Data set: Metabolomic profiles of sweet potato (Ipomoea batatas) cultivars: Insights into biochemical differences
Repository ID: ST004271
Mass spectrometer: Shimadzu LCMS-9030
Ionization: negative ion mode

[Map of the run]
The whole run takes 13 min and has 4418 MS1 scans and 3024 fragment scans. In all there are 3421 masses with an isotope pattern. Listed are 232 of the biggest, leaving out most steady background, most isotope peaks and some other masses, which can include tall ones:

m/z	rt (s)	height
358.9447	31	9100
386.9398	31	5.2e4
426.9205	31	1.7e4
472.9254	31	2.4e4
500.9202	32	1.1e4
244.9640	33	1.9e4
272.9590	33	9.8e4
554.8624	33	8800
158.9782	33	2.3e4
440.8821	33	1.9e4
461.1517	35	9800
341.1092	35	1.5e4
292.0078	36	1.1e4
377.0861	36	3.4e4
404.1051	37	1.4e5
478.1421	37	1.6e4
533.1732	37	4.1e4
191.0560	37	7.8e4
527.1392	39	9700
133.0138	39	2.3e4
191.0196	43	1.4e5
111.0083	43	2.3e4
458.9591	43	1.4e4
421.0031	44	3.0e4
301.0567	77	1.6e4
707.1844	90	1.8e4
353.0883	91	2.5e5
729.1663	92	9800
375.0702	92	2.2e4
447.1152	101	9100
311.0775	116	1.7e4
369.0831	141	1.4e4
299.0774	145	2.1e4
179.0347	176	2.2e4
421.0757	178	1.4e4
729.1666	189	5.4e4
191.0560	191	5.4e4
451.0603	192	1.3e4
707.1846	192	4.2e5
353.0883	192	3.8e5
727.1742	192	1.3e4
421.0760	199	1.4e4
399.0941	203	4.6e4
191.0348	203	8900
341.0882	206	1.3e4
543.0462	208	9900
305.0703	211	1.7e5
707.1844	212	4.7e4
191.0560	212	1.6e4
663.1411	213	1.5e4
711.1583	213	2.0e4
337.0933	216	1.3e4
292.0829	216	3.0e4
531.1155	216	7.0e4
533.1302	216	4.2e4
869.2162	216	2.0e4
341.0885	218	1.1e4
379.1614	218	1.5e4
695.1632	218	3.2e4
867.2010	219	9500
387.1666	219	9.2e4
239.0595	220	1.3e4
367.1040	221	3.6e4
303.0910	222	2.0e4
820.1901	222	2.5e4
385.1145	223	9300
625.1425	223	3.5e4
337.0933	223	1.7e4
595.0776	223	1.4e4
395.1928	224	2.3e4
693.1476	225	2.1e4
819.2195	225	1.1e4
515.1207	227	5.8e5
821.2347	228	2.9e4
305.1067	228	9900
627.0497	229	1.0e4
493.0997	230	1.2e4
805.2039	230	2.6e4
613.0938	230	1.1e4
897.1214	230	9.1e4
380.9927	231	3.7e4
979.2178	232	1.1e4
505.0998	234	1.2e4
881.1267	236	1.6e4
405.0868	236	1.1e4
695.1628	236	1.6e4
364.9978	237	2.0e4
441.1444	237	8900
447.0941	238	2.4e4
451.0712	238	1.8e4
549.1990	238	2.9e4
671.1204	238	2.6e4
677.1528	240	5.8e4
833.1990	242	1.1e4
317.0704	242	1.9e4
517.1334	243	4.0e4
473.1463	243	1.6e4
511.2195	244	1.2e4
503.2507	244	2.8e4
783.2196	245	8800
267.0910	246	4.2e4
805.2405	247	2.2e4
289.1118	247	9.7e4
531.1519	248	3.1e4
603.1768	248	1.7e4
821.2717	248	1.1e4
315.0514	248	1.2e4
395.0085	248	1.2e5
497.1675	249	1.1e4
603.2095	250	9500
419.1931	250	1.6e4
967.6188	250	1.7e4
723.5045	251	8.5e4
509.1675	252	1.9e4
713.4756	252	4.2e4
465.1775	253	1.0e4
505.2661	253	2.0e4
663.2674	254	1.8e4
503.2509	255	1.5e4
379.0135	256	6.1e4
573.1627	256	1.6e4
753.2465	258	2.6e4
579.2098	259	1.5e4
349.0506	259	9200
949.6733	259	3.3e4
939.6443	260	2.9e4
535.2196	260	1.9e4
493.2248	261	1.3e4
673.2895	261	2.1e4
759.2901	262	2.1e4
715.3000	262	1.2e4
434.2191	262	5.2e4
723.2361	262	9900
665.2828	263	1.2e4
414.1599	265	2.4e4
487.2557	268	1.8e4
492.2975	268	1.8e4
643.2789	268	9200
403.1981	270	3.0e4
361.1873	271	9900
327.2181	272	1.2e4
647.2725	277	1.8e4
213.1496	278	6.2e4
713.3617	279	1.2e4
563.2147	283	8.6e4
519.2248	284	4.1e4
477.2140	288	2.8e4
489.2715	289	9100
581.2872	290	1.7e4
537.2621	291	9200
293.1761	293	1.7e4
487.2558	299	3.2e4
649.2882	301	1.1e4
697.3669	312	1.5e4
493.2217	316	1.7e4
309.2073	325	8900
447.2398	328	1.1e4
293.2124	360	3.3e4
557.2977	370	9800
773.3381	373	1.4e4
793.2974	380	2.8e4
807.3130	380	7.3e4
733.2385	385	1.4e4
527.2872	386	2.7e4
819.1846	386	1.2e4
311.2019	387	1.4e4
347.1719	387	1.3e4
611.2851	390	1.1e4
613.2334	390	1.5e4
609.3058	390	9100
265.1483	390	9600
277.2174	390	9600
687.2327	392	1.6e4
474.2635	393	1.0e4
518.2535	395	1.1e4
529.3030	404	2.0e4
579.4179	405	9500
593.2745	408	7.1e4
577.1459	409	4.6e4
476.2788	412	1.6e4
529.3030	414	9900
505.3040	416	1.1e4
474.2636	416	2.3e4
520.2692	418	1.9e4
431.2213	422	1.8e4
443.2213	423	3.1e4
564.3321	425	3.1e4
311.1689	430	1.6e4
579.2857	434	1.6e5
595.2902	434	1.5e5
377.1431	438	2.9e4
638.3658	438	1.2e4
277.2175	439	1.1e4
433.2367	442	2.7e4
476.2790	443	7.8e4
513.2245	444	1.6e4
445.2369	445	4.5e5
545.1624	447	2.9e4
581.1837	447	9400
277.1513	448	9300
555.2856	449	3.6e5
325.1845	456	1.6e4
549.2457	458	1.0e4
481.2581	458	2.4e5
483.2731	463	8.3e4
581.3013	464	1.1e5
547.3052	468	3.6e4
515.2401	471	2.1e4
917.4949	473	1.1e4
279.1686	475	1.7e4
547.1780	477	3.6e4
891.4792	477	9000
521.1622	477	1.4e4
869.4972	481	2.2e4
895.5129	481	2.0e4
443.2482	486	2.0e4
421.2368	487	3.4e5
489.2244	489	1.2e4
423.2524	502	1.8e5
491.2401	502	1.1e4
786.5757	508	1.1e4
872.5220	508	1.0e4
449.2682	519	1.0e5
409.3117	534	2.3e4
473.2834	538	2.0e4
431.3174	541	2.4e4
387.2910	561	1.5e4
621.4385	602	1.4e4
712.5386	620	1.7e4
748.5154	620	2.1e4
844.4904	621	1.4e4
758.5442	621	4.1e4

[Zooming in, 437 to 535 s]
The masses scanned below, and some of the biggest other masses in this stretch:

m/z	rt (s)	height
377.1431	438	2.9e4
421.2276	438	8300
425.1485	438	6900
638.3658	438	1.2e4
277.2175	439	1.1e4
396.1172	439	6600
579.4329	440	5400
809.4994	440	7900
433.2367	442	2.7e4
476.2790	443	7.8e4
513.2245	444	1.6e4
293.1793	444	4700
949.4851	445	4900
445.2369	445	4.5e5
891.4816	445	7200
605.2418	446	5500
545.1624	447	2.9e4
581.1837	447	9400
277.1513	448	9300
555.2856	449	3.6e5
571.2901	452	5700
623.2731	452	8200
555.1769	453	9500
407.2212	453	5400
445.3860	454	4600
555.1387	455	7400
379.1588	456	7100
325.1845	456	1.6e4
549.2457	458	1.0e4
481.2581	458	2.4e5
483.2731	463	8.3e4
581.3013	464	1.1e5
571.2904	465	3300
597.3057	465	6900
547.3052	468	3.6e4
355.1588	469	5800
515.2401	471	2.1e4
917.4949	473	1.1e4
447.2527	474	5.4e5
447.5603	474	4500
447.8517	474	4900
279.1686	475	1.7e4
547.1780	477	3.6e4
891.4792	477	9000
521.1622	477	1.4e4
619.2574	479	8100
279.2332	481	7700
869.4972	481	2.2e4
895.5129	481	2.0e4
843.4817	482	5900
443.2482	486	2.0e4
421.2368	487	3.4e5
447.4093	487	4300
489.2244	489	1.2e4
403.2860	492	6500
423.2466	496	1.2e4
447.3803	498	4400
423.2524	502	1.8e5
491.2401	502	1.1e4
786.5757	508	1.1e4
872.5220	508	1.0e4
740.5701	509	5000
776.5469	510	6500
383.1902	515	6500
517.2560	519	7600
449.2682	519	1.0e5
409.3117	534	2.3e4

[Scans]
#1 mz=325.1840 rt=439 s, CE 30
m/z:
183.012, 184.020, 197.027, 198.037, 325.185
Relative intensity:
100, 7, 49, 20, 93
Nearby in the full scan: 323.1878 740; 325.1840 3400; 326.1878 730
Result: Tentatively 4-dodecan-6-ylbenzenesulfonic acid, CCCCCCC(CCCCC)c1ccc(S(=O)(=O)O)cc1 or a related isomer (C18H30O3S, [M-H]-). Class: Benzene and substituted derivatives.
Peak formulas, by exact mass:
- 183.012 C8H7O3S-
- 197.027 C9H9O3S-
- 325.185 C18H29O3S- (precursor)

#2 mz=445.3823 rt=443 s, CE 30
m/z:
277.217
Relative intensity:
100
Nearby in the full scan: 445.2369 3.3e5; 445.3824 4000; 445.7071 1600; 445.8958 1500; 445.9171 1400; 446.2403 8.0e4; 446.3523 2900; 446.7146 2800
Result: Candidate ion formulas, none certain: C28H49N2O2- 0.34. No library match. The spectrum may be mixed.

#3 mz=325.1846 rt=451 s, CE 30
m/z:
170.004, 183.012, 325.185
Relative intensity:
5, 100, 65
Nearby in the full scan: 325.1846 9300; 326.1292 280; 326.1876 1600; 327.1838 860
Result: Tentatively 4-dodecan-6-ylbenzenesulfonic acid, CCCCCCC(CCCCC)c1ccc(S(=O)(=O)O)cc1 or a related isomer (C18H30O3S, [M-H]-). Class: Benzene and substituted derivatives.
Peak formulas, by exact mass:
- 183.012 C8H7O3S-
- 325.185 C18H29O3S- (precursor)

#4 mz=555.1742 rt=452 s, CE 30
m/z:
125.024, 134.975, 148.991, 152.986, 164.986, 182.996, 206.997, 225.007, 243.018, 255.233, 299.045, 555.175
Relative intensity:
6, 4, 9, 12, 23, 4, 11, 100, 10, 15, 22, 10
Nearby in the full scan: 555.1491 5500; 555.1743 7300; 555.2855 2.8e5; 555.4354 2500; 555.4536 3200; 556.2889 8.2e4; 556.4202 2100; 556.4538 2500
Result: Candidate ion formulas, none certain: C26H35O9S2- 0.83. Top candidate: [M-H]- of C26H36O9S2. Under C26H35O9S2-: fragments: 299.045 C9H15O9S-, 243.018 C6H11O8S-, 225.007 C6H9O7S-, 206.997 C6H7O6S-, 182.996 C4H7O6S-, 164.986 C4H5O5S-, 152.986 C3H5O5S-, 148.991 C4H5O4S-, 134.975 C3H3O4S-, 125.024 C6H5O3-. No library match. The spectrum may be mixed.

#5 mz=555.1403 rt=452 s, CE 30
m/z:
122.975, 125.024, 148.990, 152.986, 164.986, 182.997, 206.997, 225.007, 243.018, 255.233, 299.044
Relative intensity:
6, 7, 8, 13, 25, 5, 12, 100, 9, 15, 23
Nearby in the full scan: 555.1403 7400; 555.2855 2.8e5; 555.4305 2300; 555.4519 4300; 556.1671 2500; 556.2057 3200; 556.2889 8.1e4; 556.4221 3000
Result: Candidate ion formulas, none certain: C21H31O15S- 0.14. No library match. The spectrum may be mixed.

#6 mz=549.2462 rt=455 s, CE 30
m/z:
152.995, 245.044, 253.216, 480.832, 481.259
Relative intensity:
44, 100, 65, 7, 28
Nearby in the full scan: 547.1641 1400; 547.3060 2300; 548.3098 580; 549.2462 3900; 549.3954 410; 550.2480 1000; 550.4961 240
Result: Tentatively the lipid LPG 16:1 (C22H43O9P, [M-H+HCOONa]-). This ion alone may not settle the call.
Peak formulas, by exact mass:
- 245.044 C13H9O5-
- 253.216 C16H29O2-

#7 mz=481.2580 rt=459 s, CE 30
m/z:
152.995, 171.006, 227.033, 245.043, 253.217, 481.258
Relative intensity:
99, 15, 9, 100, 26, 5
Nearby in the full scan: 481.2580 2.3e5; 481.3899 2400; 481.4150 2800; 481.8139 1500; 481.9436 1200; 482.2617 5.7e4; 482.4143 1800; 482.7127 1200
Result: Comes out with scan 6, and the two masses fit one molecule, C22H43O9P, as [M-H+HCOONa]- there and [M-H]- here. [M-H]- of LPG 16:1, C22H43O9P (rule-based lipid annotation).
Peak formulas, by exact mass:
- 152.995 C3H6O5P-
- 171.006 C3H8O6P-
- 227.033 C6H12O7P-
- 245.043 C6H14O8P-
- 253.217 C16H29O2-
- 481.258 C22H42O9P- (precursor)

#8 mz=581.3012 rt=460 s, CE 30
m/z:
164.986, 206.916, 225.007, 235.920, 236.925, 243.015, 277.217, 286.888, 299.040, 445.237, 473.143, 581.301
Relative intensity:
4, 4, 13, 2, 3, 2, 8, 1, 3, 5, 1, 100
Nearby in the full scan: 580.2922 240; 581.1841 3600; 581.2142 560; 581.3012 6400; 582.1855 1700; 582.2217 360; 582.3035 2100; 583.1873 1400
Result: Tentatively the lipid SQMG 18:1 (C27H50O11S, [M-H]-).
Peak formulas, by exact mass:
- 164.986 C4H5O5S-
- 225.007 C6H9O7S-
- 243.015 C9H7O8-
- 277.217 C18H29O2-
- 299.040 C12H11O9-
- 581.301 C27H49O11S- (precursor)

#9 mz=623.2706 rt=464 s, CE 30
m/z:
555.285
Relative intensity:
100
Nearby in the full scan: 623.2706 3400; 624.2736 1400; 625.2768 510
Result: Tentative composition C26H48NaO13S-. This ion alone may not settle the call.
Peak formulas, by exact mass:
- 555.285 C25H47O11S- (CHNaO2 lost)

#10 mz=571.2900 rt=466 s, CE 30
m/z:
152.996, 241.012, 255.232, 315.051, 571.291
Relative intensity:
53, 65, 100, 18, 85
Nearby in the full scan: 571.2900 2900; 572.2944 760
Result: Tentatively the lipid LPI 16:0 (C25H49O12P, [M-H]-).
Peak formulas, by exact mass:
- 152.996 C3H6O5P-
- 241.012 C6H10O8P-
- 255.232 C16H31O2-
- 571.291 C25H48O12P- (precursor)

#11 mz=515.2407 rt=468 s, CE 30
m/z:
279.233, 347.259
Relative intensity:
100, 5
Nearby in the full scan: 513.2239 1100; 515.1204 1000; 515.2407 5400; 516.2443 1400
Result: Tentatively CCCCCC=CCC=CCCCCCCCC(=O)OCC(O)COP(=O)(O)OC or a related isomer (C22H41O7P, [M-H+HCOONa]-). Class: Glycerophospholipids. This ion alone may not settle the call.
Peak formulas, by exact mass:
- 279.233 C18H31O2-
- 347.259 C22H35O3-

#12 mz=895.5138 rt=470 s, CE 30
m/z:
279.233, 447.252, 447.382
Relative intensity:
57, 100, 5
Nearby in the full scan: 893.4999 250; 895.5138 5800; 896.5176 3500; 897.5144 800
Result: Tentative composition C44H81O14P2-.
Peak formulas, by exact mass:
- 279.233 C18H31O2-

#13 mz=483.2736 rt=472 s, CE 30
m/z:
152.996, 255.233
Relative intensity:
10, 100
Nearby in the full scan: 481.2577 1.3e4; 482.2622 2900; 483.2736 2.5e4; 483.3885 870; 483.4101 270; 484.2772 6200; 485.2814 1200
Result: Tentatively the lipid LPG 16:0 (C22H45O9P, [M-H]-).
Peak formulas, by exact mass:
- 152.996 C3H6O5P-
- 255.233 C16H31O2-

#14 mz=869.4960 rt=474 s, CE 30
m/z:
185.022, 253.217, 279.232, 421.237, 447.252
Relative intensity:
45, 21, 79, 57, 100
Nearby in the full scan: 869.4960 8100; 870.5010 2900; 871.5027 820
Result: Tentative composition C43H79ClO13P-. This ion alone may not settle the call.
Peak formulas, by exact mass:
- 253.217 C16H29O2-
- 279.232 C18H31O2-

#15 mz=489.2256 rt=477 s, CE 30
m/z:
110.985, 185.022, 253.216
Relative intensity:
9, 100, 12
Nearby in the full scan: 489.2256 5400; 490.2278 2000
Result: C21H39NaO9P-; most likely C20H39O7P as [M-H+HCOONa]-. No structure assigned. Class: Glycerophospholipids. This ion alone may not settle the call.

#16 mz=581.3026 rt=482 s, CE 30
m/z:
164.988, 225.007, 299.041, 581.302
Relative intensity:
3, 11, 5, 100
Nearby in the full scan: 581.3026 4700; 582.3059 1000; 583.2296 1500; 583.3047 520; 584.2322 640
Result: Likely the lipid SQMG 18:1 (C27H50O11S, [M-H]-).
Peak formulas, by exact mass:
- 225.007 C6H9O7S-
- 299.041 C12H11O9-
- 581.302 C27H49O11S- (precursor)

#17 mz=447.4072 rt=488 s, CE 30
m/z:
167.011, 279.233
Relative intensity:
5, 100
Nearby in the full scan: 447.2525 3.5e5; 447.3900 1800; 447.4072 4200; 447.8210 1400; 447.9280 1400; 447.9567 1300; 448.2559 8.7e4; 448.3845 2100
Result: Candidate ion formulas, none certain: C26H55O5- 0.09. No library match. The spectrum may be mixed.

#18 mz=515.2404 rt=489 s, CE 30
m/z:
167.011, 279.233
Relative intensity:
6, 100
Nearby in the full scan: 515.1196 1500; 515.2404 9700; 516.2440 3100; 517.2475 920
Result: Tentative composition C23H41NaO9P-. This ion alone may not settle the call.
Peak formulas, by exact mass:
- 279.233 C18H31O2-

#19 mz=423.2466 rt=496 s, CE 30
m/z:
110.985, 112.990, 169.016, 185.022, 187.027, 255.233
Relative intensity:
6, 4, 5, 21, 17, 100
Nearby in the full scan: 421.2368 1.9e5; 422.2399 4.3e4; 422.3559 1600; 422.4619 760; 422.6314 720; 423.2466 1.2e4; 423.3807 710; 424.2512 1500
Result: Candidate ion formulas, none certain: C17H35N4O8- 0.18. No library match.

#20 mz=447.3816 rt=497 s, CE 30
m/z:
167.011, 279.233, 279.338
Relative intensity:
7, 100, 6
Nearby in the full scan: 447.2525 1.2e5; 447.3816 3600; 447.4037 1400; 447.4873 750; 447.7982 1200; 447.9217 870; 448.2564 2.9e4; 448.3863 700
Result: Candidate ion formulas, none certain: C24H51N2O5- 0.11. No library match. The spectrum may be mixed.

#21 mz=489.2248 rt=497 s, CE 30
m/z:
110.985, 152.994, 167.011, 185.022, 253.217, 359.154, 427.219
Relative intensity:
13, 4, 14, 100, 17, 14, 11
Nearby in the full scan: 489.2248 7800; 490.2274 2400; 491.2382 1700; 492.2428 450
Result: C21H39NaO9P-; most likely C20H39O7P as [M-H+HCOONa]-. No structure assigned. This ion alone may not settle the call.
Peak formulas, by exact mass:
- 152.994 CH7NaO5P-
- 253.217 C16H29O2-

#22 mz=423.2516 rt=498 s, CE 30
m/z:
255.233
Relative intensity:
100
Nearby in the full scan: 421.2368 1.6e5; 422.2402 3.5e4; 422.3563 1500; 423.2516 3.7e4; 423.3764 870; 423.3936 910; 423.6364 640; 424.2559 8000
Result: Tentatively CCCCCCCCCCCCCCCC(=O)OCC(O)COP(=O)(O)OC or a related isomer (C20H41O7P, [M-H]-). Class: Glycerophospholipids.
Peak formulas, by exact mass:
- 255.233 C16H31O2-

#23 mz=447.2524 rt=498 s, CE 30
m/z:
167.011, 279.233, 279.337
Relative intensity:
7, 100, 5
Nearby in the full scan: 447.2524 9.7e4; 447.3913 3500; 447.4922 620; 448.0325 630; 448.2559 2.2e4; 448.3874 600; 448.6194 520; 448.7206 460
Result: This mass peaks at the same time as that of scan 11, and the two masses fit one molecule, C22H41O7P, as [M-H+HCOONa]- there and [M-H]- here. Tentatively CCCCCC=CCC=CCCCCCCCC(=O)OCC(O)COP(=O)(O)OC or a related isomer (C22H41O7P, [M-H]-). Class: Glycerophospholipids.
Peak formulas, by exact mass:
- 167.011 C4H8O5P-
- 279.233 C18H31O2-

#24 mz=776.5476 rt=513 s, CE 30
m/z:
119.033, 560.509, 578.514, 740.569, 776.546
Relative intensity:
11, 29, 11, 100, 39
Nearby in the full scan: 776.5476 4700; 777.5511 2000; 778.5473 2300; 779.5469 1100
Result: Likely the lipid HexCer 36:2;O3 (C42H79NO9, [M+Cl]-).
Peak formulas, by exact mass:
- 560.509 C38H69Cl-•
- 578.514 C36H68NO4-
- 740.569 C42H78NO9- (HCl lost)
- 776.546 C42H79ClNO9- (precursor)

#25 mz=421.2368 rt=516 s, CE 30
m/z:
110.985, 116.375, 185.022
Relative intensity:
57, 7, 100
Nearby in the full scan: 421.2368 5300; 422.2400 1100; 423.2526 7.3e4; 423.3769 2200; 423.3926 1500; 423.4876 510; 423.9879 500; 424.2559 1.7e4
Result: This mass peaks at the same time as that of scan 15, and the two masses fit one molecule, C20H39O7P, as [M-H+HCOONa]- there and [M-H]- here. So this ion is probably C20H38O7P-.
Possible structures for C20H39O7P [M-H]- (probability):
- CCCCCCC=CCCCCCCCC(=O)OCC(O)COP(=O)(O)OC (in silico): 0.14
- other: 0.86
Peak formulas, by exact mass:
- 110.985 CH4O4P-
- 185.022 C4H10O6P-

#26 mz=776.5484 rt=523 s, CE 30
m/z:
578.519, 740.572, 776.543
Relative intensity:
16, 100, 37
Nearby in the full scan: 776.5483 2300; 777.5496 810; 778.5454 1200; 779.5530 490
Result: Tentative composition C42H79ClNO9-. This ion alone may not settle the call.

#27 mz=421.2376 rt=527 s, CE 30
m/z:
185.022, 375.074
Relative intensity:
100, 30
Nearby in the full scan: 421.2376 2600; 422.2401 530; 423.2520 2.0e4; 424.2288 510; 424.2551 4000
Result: This mass peaks at the same time as that of scan 15, and the two masses fit one molecule, C20H39O7P, as [M-H+HCOONa]- there and [M-H]- here. The ion is then C20H38O7P-.
Possible structures for C20H39O7P [M-H]- (probability):
- CCCCCCC=CCCCCCCCC(=O)OCC(O)COP(=O)(O)OC (in silico): 0.12
- other: 0.88
Peak formulas, by exact mass:
- 185.022 C4H10O6P-

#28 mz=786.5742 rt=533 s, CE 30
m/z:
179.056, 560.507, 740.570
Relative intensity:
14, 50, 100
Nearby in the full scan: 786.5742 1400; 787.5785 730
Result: This mass peaks at the same time as that of scan 24, and together they fit one molecule, C42H79NO9, as [M+Cl]- there and [M+HCOO]- here. That would make the ion C43H80NO11-.
Peak formulas, by exact mass:
- 179.056 C6H11O6-
- 740.570 C42H78NO9- (CH2O2 lost)

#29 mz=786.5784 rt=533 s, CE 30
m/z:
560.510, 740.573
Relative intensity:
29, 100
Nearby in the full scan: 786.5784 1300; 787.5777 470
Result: This mass peaks at the same time as that of scan 24, and together they fit one molecule, C42H79NO9, as [M+Cl]- there and [M+HCOO]- here. That would make the ion C43H80NO11-.

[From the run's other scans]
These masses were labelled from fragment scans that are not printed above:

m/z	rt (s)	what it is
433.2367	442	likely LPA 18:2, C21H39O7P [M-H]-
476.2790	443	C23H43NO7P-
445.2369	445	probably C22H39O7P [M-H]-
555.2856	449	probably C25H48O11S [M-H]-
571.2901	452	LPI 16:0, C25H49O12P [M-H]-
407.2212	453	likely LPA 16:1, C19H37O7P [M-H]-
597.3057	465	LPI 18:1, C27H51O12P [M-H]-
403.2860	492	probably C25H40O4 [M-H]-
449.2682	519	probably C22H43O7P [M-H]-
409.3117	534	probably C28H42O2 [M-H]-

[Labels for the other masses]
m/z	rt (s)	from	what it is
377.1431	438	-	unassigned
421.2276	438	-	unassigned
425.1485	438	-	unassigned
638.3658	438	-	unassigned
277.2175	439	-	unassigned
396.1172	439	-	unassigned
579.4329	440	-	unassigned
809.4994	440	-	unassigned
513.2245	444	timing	probably [M-H+HCOONa]- of the molecule that gives 445.2369 (C22H39O7P)
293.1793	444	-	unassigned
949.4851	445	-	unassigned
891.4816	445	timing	probably [2M-H]- of the molecule that gives 445.2369 (C22H39O7P)
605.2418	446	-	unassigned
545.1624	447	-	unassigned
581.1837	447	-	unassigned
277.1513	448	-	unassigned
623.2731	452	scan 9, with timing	probably [M-H+HCOONa]- of the molecule that gives 555.2856 (C25H48O11S)
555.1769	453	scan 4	unassigned
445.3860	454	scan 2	unassigned
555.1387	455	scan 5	unassigned
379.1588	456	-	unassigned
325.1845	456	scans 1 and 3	tentatively 4-dodecan-6-ylbenzenesulfonic acid or an isomer, C18H30O3S [M-H]-, usually a lab contaminant
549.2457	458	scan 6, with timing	probably [M-H+HCOONa]- of the molecule that gives 481.2581 (LPG 16:1)
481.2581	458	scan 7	LPG 16:1, C22H43O9P [M-H]-
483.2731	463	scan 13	tentatively LPG 16:0, C22H45O9P [M-H]-
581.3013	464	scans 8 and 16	likely SQMG 18:1, C27H50O11S [M-H]-
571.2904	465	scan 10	tentatively LPI 16:0, C25H49O12P [M-H]-
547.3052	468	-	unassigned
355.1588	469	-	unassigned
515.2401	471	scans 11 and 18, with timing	probably [M-H+HCOONa]- of the molecule that gives 447.2527 (tentatively CCCCCC=CCC=CCCCCCCCC(=O)OCC(O)COP(=O)(O)OC or an isomer)
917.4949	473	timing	probably [2M+Na-2H]- of the molecule that gives 447.2527 (tentatively CCCCCC=CCC=CCCCCCCCC(=O)OCC(O)COP(=O)(O)OC or an isomer)
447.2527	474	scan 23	tentatively CCCCCC=CCC=CCCCCCCCC(=O)OCC(O)COP(=O)(O)OC or an isomer, C22H41O7P [M-H]-
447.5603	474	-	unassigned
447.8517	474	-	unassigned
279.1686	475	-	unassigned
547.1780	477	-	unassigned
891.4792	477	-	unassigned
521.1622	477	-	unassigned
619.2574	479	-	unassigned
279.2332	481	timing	probably an in-source fragment of the molecule that gives 869.4972 (tentatively C43H79ClO13P-)
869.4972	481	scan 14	tentatively C43H79ClO13P-
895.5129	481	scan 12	tentatively C44H81O14P2-
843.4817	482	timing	probably [2M-H]- of the molecule that gives 421.2368 (C20H39O7P)
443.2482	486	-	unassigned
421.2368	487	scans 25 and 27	probably C20H39O7P [M-H]-
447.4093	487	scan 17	unassigned
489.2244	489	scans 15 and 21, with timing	probably [M-H+HCOONa]- of the molecule that gives 421.2368 (C20H39O7P)
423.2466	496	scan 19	unassigned
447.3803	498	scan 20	unassigned
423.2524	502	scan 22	tentatively CCCCCCCCCCCCCCCC(=O)OCC(O)COP(=O)(O)OC or an isomer, C20H41O7P [M-H]-
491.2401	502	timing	probably [M-H+HCOONa]- of the molecule that gives 423.2524 (tentatively CCCCCCCCCCCCCCCC(=O)OCC(O)COP(=O)(O)OC or an isomer)
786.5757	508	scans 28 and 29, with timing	probably [M+HCOO]- of the molecule that gives 776.5469 (likely HexCer 36:2;O3)
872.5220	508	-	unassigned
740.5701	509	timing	probably [M-H]- of the molecule that gives 776.5469 (likely HexCer 36:2;O3)
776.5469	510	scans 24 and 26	likely HexCer 36:2;O3, C42H79NO9 [M+Cl]-
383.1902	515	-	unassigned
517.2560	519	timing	probably [M-H+HCOONa]- of the molecule that gives 449.2682 (C22H43O7P)

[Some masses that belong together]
- At 445 s, 3 masses probably come from one molecule, C22H39O7P: 445.2369 [M-H]-, 513.2245 [M-H+HCOONa]- and 891.4816 [2M-H]-.
- At 449 s, 2 masses probably come from one molecule, C25H48O11S: 555.2856 [M-H]- and 623.2731 [M-H+HCOONa]-.
- At 458 s, 2 masses probably come from one molecule, LPG 16:1 (C22H43O9P): 481.2581 [M-H]- and 549.2457 [M-H+HCOONa]-.
- At 474 s, 3 masses probably come from one molecule, tentatively CCCCCC=CCC=CCCCCCCCC(=O)OCC(O)COP(=O)(O)OC or an isomer (C22H41O7P): 447.2527 [M-H]-, 515.2401 [M-H+HCOONa]- and 917.4949 [2M+Na-2H]-.
- At 487 s, 3 masses probably come from one molecule, C20H39O7P: 421.2368 [M-H]-, 489.2244 [M-H+HCOONa]- and 843.4817 [2M-H]-.
- At 502 s, 2 masses probably come from one molecule, tentatively CCCCCCCCCCCCCCCC(=O)OCC(O)COP(=O)(O)OC or an isomer (C20H41O7P): 423.2524 [M-H]- and 491.2401 [M-H+HCOONa]-.
- At 510 s, 3 masses probably come from one molecule, likely HexCer 36:2;O3 (C42H79NO9): 776.5469 [M+Cl]-, 740.5701 [M-H]- and 786.5757 [M+HCOO]-.
- At 519 s, 2 masses probably come from one molecule, C22H43O7P: 449.2682 [M-H]- and 517.2560 [M-H+HCOONa]-.